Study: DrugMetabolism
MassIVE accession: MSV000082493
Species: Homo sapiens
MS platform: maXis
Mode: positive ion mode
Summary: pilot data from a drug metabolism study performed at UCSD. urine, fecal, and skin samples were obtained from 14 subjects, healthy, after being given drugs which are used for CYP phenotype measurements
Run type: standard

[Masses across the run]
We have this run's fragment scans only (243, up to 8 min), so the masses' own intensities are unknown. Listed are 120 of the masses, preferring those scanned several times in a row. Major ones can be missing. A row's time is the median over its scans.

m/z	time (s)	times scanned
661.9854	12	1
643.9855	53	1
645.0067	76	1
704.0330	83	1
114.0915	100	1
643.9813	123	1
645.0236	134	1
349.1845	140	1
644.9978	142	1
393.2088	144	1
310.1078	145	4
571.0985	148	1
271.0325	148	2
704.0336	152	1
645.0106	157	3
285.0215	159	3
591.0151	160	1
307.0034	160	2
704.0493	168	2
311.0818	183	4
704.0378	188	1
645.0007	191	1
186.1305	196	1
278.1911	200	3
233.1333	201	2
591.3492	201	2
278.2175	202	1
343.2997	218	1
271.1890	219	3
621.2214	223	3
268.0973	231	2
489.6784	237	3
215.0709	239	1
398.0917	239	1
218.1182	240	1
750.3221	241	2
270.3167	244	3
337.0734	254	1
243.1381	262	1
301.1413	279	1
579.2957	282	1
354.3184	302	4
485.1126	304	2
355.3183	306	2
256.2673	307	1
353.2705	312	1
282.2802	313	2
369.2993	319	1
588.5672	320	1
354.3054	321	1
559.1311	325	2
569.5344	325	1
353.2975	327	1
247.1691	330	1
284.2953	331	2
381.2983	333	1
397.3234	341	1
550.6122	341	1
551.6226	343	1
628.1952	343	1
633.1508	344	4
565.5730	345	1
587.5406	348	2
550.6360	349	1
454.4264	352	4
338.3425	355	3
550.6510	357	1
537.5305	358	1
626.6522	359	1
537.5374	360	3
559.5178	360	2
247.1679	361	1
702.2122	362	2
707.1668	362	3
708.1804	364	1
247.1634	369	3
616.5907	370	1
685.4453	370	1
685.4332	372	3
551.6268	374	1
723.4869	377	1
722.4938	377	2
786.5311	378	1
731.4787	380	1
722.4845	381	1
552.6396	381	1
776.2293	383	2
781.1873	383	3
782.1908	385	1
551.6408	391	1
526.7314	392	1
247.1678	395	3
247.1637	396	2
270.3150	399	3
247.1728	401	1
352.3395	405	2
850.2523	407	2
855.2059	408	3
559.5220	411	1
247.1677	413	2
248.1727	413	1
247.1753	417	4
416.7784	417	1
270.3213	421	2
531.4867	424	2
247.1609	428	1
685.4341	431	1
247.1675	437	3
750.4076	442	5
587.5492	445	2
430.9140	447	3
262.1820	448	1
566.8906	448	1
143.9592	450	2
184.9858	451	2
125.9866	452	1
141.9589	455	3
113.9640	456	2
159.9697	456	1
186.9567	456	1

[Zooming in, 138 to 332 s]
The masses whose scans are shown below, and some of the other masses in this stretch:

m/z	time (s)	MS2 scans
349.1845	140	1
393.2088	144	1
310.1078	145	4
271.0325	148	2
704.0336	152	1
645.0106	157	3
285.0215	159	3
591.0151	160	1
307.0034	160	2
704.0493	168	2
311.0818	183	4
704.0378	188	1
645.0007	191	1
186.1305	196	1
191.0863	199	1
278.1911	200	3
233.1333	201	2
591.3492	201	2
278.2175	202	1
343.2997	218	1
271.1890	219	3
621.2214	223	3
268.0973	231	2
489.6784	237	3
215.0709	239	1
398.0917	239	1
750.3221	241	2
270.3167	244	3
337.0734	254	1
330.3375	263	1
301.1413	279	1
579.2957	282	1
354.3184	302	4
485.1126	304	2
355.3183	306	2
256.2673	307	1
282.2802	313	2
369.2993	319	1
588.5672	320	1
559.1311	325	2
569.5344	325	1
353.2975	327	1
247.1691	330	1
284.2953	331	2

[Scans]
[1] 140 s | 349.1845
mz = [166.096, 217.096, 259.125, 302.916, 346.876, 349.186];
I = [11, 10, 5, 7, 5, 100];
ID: Composition C14H30NaO8+; not identified further. Another ion of the same compound would help confirm this.

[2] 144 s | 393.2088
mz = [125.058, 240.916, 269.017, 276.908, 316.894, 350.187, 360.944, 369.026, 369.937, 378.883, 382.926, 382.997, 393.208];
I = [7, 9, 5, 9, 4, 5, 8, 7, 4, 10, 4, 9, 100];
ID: Composition C16H34NaO9+; not identified further. Another ion of the same compound would help confirm this.

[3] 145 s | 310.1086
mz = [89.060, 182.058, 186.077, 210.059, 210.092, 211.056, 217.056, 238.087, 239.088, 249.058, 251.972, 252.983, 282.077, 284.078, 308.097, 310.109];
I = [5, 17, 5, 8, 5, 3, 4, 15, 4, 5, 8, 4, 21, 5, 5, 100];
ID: Tentative composition C18H16NO4+. Confidence 0.58.
Annotated peaks:
310.109 C18H16NO4+ (precursor)
282.077 C16H12NO4+ (loss of C2H4)
238.087 C15H12NO2+ (loss of C3H4O2)
210.092 C14H12NO+
182.058 C12H8NO+

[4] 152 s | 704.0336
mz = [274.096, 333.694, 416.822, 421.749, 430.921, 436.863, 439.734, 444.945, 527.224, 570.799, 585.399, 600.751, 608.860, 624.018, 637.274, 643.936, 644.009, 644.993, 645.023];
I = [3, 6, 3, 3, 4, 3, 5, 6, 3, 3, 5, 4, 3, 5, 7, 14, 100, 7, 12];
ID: Losses from the precursor: C2H4O2 to 644.009. Formula candidates: C18H21ClF2N3O22+, score 0.99. Top candidate: [M+H]+ of C18H20ClF2N3O22. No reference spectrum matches.

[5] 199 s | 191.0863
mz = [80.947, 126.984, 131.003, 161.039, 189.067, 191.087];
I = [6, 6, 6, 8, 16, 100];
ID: Tentative composition C15H11+. May be an in-source fragment.

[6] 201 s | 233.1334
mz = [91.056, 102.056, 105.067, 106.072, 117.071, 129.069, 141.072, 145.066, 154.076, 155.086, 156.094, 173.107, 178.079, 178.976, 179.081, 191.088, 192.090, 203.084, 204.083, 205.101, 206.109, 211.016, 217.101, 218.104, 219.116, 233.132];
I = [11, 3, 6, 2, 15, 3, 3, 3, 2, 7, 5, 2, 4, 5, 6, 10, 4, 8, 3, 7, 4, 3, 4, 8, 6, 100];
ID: Composition C18H17+; not identified further. This scan alone may not settle the call.

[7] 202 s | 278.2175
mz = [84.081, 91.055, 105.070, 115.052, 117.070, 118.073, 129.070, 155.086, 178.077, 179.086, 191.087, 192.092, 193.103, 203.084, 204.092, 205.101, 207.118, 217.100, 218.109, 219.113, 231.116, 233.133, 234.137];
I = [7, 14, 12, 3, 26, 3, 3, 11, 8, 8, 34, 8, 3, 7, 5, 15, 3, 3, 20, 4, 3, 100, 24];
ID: No formula scored well. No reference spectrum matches.

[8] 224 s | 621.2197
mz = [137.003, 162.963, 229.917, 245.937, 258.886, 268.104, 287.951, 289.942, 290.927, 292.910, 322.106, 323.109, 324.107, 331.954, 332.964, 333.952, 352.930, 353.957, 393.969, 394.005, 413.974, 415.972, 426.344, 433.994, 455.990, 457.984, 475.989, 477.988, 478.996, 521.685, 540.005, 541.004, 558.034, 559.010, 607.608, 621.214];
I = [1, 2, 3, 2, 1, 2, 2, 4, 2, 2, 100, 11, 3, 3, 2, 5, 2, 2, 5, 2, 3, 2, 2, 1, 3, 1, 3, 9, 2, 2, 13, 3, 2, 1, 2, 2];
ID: Ion C34H34N2NaO8+, likely [2M+Na]+ of C17H17NO4; structure open. Another ion of the same compound would help confirm this. Confidence 0.85.

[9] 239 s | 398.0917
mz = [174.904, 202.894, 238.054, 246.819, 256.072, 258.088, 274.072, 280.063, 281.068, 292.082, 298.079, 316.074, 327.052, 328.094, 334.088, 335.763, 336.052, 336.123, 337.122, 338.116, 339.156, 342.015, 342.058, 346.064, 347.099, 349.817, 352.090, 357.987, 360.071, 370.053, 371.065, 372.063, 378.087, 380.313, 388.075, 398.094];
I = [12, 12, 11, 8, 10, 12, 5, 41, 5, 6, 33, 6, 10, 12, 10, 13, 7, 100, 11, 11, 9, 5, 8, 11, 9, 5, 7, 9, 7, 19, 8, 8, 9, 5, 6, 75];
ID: Formula candidates: C17H21ClN3O4S+, score 0.09. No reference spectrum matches.

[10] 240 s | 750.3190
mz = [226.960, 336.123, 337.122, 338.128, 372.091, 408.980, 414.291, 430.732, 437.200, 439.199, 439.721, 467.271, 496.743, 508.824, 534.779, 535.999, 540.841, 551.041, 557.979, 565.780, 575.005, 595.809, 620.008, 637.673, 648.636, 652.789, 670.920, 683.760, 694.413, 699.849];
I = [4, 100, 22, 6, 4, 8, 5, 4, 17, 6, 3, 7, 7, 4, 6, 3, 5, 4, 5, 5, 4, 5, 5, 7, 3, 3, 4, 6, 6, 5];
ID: Formula candidates: C33H52NO18+, score 0.17. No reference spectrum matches.

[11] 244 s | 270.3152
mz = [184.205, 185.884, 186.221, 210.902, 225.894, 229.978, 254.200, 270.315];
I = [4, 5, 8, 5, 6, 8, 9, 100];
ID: Composition C18H40N+; not identified further.

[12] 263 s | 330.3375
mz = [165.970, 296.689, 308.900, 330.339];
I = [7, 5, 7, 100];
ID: Tentative composition C20H44NO2+.

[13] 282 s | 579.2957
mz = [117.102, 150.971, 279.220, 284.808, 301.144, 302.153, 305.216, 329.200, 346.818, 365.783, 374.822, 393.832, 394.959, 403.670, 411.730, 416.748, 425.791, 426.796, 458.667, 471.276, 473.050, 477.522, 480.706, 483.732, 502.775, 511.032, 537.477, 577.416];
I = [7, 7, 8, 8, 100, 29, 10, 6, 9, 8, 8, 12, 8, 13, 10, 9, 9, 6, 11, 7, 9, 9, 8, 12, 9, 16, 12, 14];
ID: Tentative composition C32H44NaO8+. This scan alone may not settle the call. Confidence 0.84.
Annotated peaks:
471.276 C28H39O6+
301.144 C18H21O4+

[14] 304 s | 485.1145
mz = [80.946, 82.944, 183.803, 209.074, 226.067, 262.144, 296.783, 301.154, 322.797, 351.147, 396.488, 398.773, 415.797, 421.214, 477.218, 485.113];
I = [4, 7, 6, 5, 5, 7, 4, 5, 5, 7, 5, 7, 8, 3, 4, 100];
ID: Tentative composition C23H21F3N2NaO3S+. Another ion of the same compound would help confirm this.

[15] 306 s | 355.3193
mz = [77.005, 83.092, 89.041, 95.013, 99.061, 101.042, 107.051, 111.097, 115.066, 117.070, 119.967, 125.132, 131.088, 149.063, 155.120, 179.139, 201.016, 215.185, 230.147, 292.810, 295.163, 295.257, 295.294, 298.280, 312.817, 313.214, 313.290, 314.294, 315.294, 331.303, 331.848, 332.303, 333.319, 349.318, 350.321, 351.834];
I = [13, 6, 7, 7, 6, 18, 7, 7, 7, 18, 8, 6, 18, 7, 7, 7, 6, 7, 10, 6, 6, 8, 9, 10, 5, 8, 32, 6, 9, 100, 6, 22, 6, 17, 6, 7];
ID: Tentative composition C22H43O3+. Another ion of the same compound would help confirm this. Much of the strong signal is not assigned to this ion.

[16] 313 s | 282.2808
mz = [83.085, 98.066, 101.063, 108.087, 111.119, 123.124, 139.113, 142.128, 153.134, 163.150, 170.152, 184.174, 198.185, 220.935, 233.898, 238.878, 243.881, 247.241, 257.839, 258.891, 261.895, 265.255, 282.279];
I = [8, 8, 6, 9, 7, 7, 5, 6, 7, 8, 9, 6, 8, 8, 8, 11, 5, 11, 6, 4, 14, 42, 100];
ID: Tentative composition C18H36NO+.

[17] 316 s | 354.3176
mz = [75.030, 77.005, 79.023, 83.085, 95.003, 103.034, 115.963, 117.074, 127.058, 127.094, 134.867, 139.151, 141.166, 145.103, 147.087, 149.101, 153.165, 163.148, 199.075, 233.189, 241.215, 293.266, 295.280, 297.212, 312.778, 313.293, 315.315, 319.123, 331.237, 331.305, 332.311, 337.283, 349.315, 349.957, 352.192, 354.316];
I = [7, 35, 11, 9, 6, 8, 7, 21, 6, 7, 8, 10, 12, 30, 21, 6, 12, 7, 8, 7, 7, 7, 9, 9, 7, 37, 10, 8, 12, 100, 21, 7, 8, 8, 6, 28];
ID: No formula scored well. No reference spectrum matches.

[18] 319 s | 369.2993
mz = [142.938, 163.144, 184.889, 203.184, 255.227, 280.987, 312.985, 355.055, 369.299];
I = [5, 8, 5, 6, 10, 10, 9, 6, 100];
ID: Tentative composition C20H42NaO4+. Another ion of the same compound would help confirm this.

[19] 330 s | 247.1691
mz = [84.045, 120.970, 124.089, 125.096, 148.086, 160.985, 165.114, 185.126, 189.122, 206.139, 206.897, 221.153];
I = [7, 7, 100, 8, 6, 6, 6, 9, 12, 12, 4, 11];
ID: Tentative composition C12H19N6+. This scan alone may not settle the call. Much of the strong signal is not assigned to this ion.

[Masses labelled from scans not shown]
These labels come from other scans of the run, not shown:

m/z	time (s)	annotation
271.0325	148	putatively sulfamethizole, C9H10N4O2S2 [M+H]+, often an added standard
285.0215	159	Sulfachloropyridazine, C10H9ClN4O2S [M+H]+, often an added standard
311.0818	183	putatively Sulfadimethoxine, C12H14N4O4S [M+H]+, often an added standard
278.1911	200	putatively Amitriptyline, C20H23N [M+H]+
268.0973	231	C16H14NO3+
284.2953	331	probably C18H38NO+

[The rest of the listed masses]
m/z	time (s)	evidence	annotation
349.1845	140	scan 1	probably C14H30NaO8+
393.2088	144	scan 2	probably C16H34NaO9+
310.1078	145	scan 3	tentatively C18H16NO4+
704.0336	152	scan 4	unlabelled
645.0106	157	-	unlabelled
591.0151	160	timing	probably [2M+Na]+ of the molecule that gives 285.0215 (Sulfachloropyridazine), often an added standard
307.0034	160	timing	probably [M+Na]+ of the molecule that gives 285.0215 (Sulfachloropyridazine), often an added standard
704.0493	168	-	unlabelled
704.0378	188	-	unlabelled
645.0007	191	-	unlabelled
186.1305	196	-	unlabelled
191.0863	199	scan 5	tentatively C15H11+
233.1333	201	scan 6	probably C18H17+
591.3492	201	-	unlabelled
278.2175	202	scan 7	unlabelled
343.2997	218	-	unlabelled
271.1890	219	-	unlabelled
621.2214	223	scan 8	probably C17H17NO4 [2M+Na]+
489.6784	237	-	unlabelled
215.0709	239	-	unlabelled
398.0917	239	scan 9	unlabelled
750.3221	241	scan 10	unlabelled
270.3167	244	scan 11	probably C18H40N+
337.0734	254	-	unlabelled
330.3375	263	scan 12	tentatively C20H44NO2+
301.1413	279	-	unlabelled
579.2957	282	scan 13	tentatively C32H44NaO8+
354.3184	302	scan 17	unlabelled
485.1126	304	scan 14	tentatively C23H21F3N2NaO3S+
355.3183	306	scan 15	tentatively C22H43O3+ (the spectrum may be mixed)
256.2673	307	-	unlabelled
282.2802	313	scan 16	tentatively C18H36NO+
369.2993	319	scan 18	tentatively C20H42NaO4+
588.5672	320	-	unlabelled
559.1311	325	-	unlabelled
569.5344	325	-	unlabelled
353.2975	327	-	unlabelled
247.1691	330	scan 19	tentatively C12H19N6+ (the spectrum may be mixed)

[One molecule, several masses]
- At 159 s, 3 masses probably come from one molecule, Sulfachloropyridazine (C10H9ClN4O2S), often an added standard: 285.0215 [M+H]+, 307.0034 [M+Na]+ and 591.0151 [2M+Na]+.